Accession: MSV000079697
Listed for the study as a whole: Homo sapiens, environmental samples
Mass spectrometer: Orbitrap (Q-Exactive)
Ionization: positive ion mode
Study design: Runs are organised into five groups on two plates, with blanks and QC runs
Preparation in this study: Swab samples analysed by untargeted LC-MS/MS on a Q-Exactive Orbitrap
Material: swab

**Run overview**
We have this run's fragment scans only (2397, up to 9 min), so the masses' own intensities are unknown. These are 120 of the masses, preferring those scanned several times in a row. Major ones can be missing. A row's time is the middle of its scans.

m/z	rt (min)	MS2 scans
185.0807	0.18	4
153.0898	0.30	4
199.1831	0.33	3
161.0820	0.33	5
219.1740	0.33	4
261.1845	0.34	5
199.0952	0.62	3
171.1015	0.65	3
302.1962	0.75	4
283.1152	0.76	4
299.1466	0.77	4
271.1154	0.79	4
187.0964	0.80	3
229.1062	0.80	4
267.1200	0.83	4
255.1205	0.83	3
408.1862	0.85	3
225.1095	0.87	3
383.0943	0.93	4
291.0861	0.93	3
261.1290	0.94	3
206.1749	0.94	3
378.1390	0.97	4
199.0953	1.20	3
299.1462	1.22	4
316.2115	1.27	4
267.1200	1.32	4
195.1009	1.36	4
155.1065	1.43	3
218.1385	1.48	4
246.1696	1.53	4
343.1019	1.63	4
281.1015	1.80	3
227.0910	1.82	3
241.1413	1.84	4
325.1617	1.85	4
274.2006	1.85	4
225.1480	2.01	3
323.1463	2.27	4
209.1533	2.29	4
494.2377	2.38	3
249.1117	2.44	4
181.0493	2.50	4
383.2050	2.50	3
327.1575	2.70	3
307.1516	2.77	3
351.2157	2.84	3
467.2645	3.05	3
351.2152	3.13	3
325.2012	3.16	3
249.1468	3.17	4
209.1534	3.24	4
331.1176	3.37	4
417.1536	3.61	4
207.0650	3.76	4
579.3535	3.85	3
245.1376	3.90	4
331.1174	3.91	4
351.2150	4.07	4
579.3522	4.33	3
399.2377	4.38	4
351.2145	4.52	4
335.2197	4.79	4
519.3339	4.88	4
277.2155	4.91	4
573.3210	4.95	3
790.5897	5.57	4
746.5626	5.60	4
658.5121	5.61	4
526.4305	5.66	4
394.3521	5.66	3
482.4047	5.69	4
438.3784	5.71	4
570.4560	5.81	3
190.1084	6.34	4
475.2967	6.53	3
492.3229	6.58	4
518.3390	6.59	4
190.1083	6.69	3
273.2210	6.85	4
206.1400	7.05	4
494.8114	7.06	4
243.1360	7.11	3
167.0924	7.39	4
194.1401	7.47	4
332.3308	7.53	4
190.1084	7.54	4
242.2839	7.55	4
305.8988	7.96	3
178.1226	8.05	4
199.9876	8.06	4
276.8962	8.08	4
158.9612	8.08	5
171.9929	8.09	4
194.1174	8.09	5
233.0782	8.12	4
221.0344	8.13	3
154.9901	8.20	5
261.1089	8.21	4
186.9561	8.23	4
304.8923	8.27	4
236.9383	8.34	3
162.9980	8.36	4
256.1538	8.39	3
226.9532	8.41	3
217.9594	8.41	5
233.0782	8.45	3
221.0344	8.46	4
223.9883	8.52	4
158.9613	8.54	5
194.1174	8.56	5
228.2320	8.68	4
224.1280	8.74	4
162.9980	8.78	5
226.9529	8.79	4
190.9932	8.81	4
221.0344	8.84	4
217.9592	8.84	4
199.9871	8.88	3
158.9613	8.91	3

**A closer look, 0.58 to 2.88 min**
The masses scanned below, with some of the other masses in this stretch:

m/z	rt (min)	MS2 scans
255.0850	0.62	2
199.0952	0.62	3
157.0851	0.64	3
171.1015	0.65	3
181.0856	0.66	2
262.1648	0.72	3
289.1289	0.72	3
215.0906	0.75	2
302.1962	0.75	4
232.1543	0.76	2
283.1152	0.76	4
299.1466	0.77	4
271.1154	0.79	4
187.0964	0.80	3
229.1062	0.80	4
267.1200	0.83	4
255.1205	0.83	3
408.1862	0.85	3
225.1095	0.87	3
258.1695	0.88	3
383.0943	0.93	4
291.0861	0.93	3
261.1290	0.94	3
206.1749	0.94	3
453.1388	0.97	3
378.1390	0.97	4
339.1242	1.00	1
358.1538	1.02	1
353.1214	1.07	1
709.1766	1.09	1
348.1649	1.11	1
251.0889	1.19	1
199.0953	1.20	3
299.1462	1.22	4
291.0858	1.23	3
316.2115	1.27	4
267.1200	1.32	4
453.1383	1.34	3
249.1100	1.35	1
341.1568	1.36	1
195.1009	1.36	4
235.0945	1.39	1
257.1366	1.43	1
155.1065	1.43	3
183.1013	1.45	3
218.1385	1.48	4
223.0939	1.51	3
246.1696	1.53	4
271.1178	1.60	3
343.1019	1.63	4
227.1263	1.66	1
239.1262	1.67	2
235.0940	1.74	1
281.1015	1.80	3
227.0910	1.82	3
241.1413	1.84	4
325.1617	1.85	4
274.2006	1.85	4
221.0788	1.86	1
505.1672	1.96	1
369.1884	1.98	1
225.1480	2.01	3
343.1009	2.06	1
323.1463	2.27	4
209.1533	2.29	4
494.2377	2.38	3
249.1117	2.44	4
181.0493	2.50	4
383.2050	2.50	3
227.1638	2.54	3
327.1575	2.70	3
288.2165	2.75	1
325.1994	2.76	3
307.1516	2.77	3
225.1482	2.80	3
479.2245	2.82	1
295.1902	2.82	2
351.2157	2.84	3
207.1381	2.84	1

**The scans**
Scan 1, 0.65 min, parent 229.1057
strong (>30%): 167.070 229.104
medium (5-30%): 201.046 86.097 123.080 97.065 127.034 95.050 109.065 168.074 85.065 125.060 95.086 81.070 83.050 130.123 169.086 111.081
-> Small ions: 169.086 C9H13O3+, 125.060 C7H9O2+, 111.081 C7H11O+, 109.065 C7H9O+, 97.065 C6H9O+, 95.086 C7H11+, 95.050 C6H7O+, 86.097 C5H12N+, 85.065 C5H9O+, 83.050 C5H7O+, 81.070 C6H9+. Commonly read as 86.097 (leucine or isoleucine immonium), though other structures fit.

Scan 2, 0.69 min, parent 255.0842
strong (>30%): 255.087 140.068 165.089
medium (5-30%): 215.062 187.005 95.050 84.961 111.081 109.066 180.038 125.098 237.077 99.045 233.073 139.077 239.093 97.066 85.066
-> Tentative composition C10H16NaO6+. This ion alone may not settle the call.

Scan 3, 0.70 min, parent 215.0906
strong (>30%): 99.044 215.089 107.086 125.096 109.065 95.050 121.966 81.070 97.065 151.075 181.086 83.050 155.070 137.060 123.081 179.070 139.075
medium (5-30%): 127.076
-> Precursor loses 2 H2O to 179.070, C2H4O2 to 155.070, CH2O2 + H2O to 151.075, C5H8O4 to 83.050. Small ions: 155.070 C8H11O3+, 127.076 C7H11O2+, 109.065 C7H9O+, 107.086 C8H11+, 99.044 C5H7O2+, 97.065 C6H9O+, 95.050 C6H7O+, 83.050 C5H7O+, 81.070 C6H9+.

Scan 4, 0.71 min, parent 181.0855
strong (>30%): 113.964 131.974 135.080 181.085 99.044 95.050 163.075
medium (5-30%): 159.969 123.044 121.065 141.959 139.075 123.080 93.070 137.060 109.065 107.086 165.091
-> Tentative composition C10H13O3+. Estimated probability 0.67.
Annotated peaks: 181.085: precursor | 163.075: C10H11O2+ | 139.075: C8H11O2+ | 137.060: C8H9O2+ | 123.044: C7H7O2+ | 121.065: C8H9O+ | 109.065: C7H9O+ | 107.086: C8H11+ | 99.044: C5H7O2+ | 95.050: C6H7O+ | 93.070: C7H9+

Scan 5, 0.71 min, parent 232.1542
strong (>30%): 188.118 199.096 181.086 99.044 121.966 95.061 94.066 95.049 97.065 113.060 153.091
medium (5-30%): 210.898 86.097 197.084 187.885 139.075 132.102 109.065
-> Tentative composition C11H22NO4+. Some main peaks are unassigned, so the spectrum may be mixed.

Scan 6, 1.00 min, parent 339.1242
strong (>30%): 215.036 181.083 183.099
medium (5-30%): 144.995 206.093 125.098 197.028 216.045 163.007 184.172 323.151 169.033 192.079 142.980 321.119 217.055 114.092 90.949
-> Likely iron adduct ion: FeC16H27O4+. A better scan would help confirm this. Estimated probability 0.79.

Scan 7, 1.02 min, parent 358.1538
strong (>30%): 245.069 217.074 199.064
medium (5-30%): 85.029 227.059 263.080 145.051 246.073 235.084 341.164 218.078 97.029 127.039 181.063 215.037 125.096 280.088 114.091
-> Small ions: 127.039 C6H7O3+, 114.091 C6H12NO+, 97.029 C5H5O2+, 85.029 C4H5O2+.

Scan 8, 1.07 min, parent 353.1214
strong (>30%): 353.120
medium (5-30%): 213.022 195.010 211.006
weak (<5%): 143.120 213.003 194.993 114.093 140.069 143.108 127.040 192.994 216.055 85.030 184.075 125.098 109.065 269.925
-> Tentative composition C15H22NaO8+. A better scan would help confirm this.

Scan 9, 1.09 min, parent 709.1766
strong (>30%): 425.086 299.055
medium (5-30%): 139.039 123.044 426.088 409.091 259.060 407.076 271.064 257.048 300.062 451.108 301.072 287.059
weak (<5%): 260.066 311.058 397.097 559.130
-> Tentatively Epicatechin-(2alpha->7,4alpha->8)-epicatechin 3-arabinoside, Oc1cc(O)c2c(c1)OC1(c3ccc(O)c(O)c3)Oc3cc(O)c4c(c3C2C1OC1OCC(O)C(O)C1O)OC(c1ccc(O)c(O)c1)C(O)C4 or a related isomer (C35H32O16, [M+H]+). Estimated probability 0.52. Class: Flavonoids.
Structure candidates for C35H32O16 [M+H]+, most likely first: Epicatechin-(2alpha->7,4alpha->8)-epicatechin 3-arabinoside, Oc1cc(O)c2c(c1)OC1(c3ccc(O)c(O)c3)Oc3cc(O)c4c(c3C2C1OC1OCC(O)C(O)C1O)OC(c1ccc(O)c(O)c1)C(O)C4 (41%) | Oc1cc(O)c2c(c1)OC1(c3ccc(O)c(O)c3)Oc3cc(O)c4c(c3C2C1O)OC(c1ccc(O)c(O)c1)C(OC1OCC(O)C(O)C1O)C4 (in silico) (6%) | none of these (53%)
Annotated peaks: 451.108: C17H23O14+ | 425.086: C22H17O9+ | 409.091: C22H17O8+ | 407.076: C22H15O8+ | 397.097: C14H21O13+ | 300.062: C16H12O6+• | 299.055: C16H11O6+ | 259.060: C14H11O5+ | 139.039: C7H7O3+ | 123.044: C7H7O2+

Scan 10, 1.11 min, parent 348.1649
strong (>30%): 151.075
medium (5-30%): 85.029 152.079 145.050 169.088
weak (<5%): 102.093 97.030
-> [M+NH4]+ of C15H22O8; probably COc1cc(CCO)ccc1OC1OC(CO)C(O)C(O)C1O or a near isomer. Estimated probability 0.80. Class: Organooxygen compounds.
Structure candidates for C15H22O8 [M+NH4]+, most likely first: COc1cc(CCO)ccc1OC1OC(CO)C(O)C(O)C1O (12%) | COc1cc(CCOC2OC(CO)C(O)C(O)C2O)ccc1O (8%) | COc1ccc(CCO)cc1OC1OC(CO)C(O)C(O)C1O (in silico) (3%) | none of these (77%)
Annotated peaks: 151.075: C9H11O2+ | 145.050: C6H9O4+ | 85.029: C4H5O2+

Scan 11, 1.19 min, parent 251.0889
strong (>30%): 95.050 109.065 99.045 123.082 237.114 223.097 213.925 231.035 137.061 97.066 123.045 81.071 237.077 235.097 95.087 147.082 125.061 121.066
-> Composition C11H16NaO5+; not identified further. This ion alone may not settle the call.

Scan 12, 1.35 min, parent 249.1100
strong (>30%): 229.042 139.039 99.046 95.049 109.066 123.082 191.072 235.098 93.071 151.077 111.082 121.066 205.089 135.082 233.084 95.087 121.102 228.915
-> Small ions: 139.039 C7H7O3+, 95.049 C6H7O+.

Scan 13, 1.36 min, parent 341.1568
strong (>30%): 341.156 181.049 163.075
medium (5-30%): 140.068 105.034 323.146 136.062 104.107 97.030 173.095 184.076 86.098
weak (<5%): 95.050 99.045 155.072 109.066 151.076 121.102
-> Precursor loses H2O to 323.146. Small ions: 136.062 C5H6N5+, 104.107 C5H14NO+. Commonly read as 136.062 (protonated adenine), 104.107 (choline), though other structures fit.

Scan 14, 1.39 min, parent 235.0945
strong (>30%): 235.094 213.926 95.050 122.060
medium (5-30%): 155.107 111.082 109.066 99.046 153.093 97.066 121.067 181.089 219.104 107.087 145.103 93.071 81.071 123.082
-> Tentative composition C11H16NaO4+. This ion alone may not settle the call.

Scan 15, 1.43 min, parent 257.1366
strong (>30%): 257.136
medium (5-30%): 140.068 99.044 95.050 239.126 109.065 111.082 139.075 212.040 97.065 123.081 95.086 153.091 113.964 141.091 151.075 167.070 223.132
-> Precursor loses H2O to 239.126. Small ions: 141.091 C8H13O2+, 139.075 C8H11O2+, 95.086 C7H11+.

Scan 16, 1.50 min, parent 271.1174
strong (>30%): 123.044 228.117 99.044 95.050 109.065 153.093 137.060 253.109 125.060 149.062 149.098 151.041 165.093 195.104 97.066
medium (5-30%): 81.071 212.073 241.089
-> Precursor loses C6H10O4 to 125.060, C6H10O5 to 109.065. Small ions: 137.060 C8H9O2+, 125.060 C7H9O2+, 123.044 C7H7O2+, 109.065 C7H9O+, 99.044 C5H7O2+, 95.050 C6H7O+.

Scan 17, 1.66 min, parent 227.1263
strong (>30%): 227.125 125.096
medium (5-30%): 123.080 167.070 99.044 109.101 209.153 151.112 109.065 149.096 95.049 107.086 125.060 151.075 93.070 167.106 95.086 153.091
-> Precursor loses C2H4O2 to 167.106. Small ions: 151.112 C10H15O+, 125.060 C7H9O2+, 109.101 C8H13+, 109.065 C7H9O+, 107.086 C8H11+, 99.044 C5H7O2+, 95.086 C7H11+, 95.049 C6H7O+, 93.070 C7H9+.

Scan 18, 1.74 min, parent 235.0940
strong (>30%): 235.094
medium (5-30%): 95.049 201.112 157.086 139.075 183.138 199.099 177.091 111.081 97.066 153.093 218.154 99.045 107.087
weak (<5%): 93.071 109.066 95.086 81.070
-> Composition C11H16NaO4+; not identified further. A better scan would help confirm this.

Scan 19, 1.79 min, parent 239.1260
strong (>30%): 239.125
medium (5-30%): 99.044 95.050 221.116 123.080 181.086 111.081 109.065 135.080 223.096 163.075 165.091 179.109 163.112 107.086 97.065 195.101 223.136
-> Tentative composition C11H20NaO4+. A better scan would help confirm this. Estimated probability 0.57.
Annotated peaks: 239.125: precursor | 165.091: C10H13O2+ | 163.112: C11H15O+ | 111.081: C7H11O+ | 109.065: C7H9O+ | 107.086: C8H11+ | 99.044: C5H7O2+ | 97.065: C6H9O+ | 95.050: C6H7O+

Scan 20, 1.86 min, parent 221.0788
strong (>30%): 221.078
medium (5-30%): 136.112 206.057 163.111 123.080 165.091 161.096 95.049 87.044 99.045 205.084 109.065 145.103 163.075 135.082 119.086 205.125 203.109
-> Tentative composition C10H14NaO4+.

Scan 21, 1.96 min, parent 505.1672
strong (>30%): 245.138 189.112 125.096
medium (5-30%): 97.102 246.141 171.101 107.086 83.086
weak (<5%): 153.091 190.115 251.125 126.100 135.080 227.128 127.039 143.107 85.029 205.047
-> A weak lead: LPI 9:1;O2, C18H33O14P, [M+H]+. Estimated probability 0.66.
Annotated peaks: 245.138: C12H21O5+ | 189.112: C9H17O4+ | 171.101: C9H15O3+ | 107.086: C8H11+ | 97.102: C7H13+ | 83.086: C6H11+

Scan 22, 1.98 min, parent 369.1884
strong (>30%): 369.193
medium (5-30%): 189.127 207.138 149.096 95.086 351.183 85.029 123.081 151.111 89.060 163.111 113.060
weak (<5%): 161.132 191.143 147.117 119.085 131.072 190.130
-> Small ions: 161.132 C12H17+, 151.111 C10H15O+, 147.117 C11H15+, 119.085 C9H11+, 113.060 C6H9O2+, 95.086 C7H11+, 89.060 C4H9O2+, 85.029 C4H5O2+. Commonly read as 89.060 (polyethylene glycol unit), though other structures fit.

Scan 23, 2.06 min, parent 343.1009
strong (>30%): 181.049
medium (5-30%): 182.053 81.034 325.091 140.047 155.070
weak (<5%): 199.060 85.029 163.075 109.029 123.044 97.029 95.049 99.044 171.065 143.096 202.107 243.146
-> Tentatively COc1cc(C(=O)OCC2OC(O)C(O)C(O)C2O)cc(OC)c1O or a related isomer (C15H20O10, [M+H-H2O]+). Estimated probability 0.57. Class: Tannins.
Annotated peaks: 325.091: C15H17O8+ | 199.060: C9H11O5+ | 181.049: C9H9O4+ | 155.070: C8H11O3+ | 85.029: C4H5O2+ | 81.034: C5H5O+

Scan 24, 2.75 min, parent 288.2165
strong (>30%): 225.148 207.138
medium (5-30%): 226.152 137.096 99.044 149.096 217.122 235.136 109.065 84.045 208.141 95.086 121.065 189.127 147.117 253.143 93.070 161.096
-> C15H30NO4+; most likely C15H26O4 as [M+NH4]+. No structure assigned. Estimated probability 0.86.
Annotated peaks: 225.148: C13H21O3+ | 207.138: C13H19O2+ | 189.127: C13H17O+ | 147.117: C11H15+ | 137.096: C9H13O+ | 121.065: C8H9O+ | 109.065: C7H9O+ | 99.044: C5H7O2+ | 95.086: C7H11+ | 93.070: C7H9+

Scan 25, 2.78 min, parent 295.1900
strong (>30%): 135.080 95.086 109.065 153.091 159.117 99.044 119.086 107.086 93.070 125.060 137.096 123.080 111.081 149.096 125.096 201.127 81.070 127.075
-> C17H27O4+; most likely C17H26O4 as [M+H]+. No structure assigned. Estimated probability 0.80.
Annotated peaks: 201.127: C14H17O+ | 159.117: C12H15+ | 137.096: C9H13O+ | 127.075: C7H11O2+ | 125.060: C7H9O2+ | 119.086: C9H11+ | 111.081: C7H11O+ | 109.065: C7H9O+ | 107.086: C8H11+ | 99.044: C5H7O2+ | 95.086: C7H11+ | 93.070: C7H9+ | 81.070: C6H9+

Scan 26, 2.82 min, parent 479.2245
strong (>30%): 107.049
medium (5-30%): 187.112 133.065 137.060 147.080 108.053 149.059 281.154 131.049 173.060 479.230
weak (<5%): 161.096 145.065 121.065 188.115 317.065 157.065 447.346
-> Tentatively OCC1OC(OC(CCc2ccc(O)cc2)CC(O)CCc2ccc(O)cc2)C(O)C(O)C1O or a related isomer (C25H34O9, [M+H]+). Estimated probability 0.52.
Structure candidates for C25H34O9 [M+H]+, most likely first: OCC1OC(OC(CCc2ccc(O)cc2)CC(O)CCc2ccc(O)cc2)C(O)C(O)C1O (19%) | none of these (81%)
Annotated peaks: 479.230: precursor | 281.154: C19H21O2+ | 187.112: C13H15O+ | 173.060: C11H9O2+ | 161.096: C11H13O+ | 149.059: C9H9O2+ | 147.080: C10H11O+ | 145.065: C10H9O+ | 137.060: C8H9O2+ | 133.065: C9H9O+ | 131.049: C9H7O+ | 121.065: C8H9O+ | 107.049: C7H7O+

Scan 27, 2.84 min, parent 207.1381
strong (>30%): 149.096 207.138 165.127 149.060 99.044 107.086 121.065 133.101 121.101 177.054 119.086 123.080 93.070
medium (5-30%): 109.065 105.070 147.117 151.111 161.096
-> C13H19O2+; most likely C13H18O2 as [M+H]+. No structure assigned. Estimated probability 0.73.
Annotated peaks: 207.138: precursor | 165.127: C11H17O+ | 161.096: C11H13O+ | 151.111: C10H15O+ | 149.060: C9H9O2+ | 147.117: C11H15+ | 121.065: C8H9O+ | 119.086: C9H11+ | 109.065: C7H9O+ | 107.086: C8H11+ | 105.070: C8H9+ | 99.044: C5H7O2+ | 93.070: C7H9+

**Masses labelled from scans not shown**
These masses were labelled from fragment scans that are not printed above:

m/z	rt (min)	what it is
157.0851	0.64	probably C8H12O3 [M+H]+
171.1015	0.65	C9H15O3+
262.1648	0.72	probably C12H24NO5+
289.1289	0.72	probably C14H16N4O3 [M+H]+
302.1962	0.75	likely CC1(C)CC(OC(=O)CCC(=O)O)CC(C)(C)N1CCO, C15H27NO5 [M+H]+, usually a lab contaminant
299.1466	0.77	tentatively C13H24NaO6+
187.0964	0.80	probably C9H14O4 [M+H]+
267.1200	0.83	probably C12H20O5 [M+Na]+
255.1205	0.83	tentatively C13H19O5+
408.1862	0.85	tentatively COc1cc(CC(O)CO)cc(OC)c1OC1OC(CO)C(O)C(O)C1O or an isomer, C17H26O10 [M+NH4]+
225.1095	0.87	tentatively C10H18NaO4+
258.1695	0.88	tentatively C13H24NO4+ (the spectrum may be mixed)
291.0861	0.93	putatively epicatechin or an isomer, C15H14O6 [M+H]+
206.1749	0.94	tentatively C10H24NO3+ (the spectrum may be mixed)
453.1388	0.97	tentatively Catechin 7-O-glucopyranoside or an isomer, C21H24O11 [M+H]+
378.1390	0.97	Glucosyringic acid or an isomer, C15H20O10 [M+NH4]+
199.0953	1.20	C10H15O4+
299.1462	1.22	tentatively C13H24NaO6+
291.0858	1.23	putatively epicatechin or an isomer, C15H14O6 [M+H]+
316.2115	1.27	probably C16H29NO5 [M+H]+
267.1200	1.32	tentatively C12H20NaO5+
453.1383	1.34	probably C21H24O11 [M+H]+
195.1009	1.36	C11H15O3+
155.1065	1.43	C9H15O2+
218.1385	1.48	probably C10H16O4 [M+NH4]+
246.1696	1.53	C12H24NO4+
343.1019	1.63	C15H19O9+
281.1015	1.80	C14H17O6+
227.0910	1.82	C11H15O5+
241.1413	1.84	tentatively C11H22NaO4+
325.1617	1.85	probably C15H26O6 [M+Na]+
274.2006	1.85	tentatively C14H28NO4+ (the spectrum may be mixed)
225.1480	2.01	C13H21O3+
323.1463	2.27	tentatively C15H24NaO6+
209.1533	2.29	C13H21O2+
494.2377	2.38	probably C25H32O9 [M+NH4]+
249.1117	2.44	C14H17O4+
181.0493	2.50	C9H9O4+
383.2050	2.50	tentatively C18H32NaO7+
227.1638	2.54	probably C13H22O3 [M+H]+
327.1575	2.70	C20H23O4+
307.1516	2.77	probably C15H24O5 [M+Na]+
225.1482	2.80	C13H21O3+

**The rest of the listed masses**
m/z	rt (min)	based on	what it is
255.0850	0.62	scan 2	tentatively C10H16NaO6+
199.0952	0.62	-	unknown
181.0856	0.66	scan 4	tentatively C10H13O3+
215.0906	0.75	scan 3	unknown
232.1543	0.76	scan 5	tentatively C11H22NO4+ (the spectrum may be mixed)
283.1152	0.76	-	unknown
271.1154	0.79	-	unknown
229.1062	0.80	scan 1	unknown
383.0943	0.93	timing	probably [M+Na]+ of the molecule that gives 378.1390 (Glucosyringic acid or an isomer)
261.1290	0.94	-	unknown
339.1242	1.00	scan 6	probably an iron adduct ion
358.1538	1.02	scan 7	unknown
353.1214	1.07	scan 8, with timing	probably [M+Na]+ of the molecule that gives 348.1649 (likely COc1cc(CCO)ccc1OC1OC(CO)C(O)C(O)C1O or an isomer)
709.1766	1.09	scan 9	tentatively Epicatechin-(2alpha->7,4alpha->8)-epicatechin 3-arabinoside or an isomer, C35H32O16 [M+H]+
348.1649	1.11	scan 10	likely COc1cc(CCO)ccc1OC1OC(CO)C(O)C(O)C1O or an isomer, C15H22O8 [M+NH4]+
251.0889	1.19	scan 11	probably C11H16NaO5+
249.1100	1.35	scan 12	unknown
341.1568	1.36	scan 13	unknown
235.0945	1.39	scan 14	tentatively C11H16NaO4+
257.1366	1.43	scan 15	unknown
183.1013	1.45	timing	probably [M+H-H2O]+ of the molecule that gives 218.1385 (C10H16O4)
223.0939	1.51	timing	probably [M+Na]+ of the molecule that gives 218.1385 (C10H16O4)
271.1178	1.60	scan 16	unknown
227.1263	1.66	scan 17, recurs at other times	unknown (perhaps background, or a peak's tail)
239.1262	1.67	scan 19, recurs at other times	tentatively C11H20NaO4+ (perhaps background, or a peak's tail)
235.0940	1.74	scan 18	probably C11H16NaO4+
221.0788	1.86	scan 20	tentatively C10H14NaO4+
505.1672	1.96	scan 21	tentatively LPI 9:1;O2, C18H33O14P [M+H]+
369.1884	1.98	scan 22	unknown
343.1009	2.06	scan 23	tentatively COc1cc(C(=O)OCC2OC(O)C(O)C(O)C2O)cc(OC)c1O or an isomer, C15H20O10 [M+H-H2O]+
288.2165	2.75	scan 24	probably C15H26O4 [M+NH4]+
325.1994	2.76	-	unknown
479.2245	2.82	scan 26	tentatively OCC1OC(OC(CCc2ccc(O)cc2)CC(O)CCc2ccc(O)cc2)C(O)C(O)C1O or an isomer, C25H34O9 [M+H]+
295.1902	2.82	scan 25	probably C17H26O4 [M+H]+
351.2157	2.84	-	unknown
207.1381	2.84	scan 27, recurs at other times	probably C13H18O2 [M+H]+ (perhaps background, or a peak's tail)

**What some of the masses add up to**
- At 0.97 min, 2 masses probably come from one molecule, Glucosyringic acid or an isomer (C15H20O10): 378.1390 [M+NH4]+ and 383.0943 [M+Na]+.
- At 1.11 min, 2 masses probably come from one molecule, likely COc1cc(CCO)ccc1OC1OC(CO)C(O)C(O)C1O or an isomer (C15H22O8): 348.1649 [M+NH4]+ and 353.1214 [M+Na]+.
- At 1.48 min, 3 masses probably come from one molecule, C10H16O4: 218.1385 [M+NH4]+, 223.0939 [M+Na]+ and 183.1013 [M+H-H2O]+.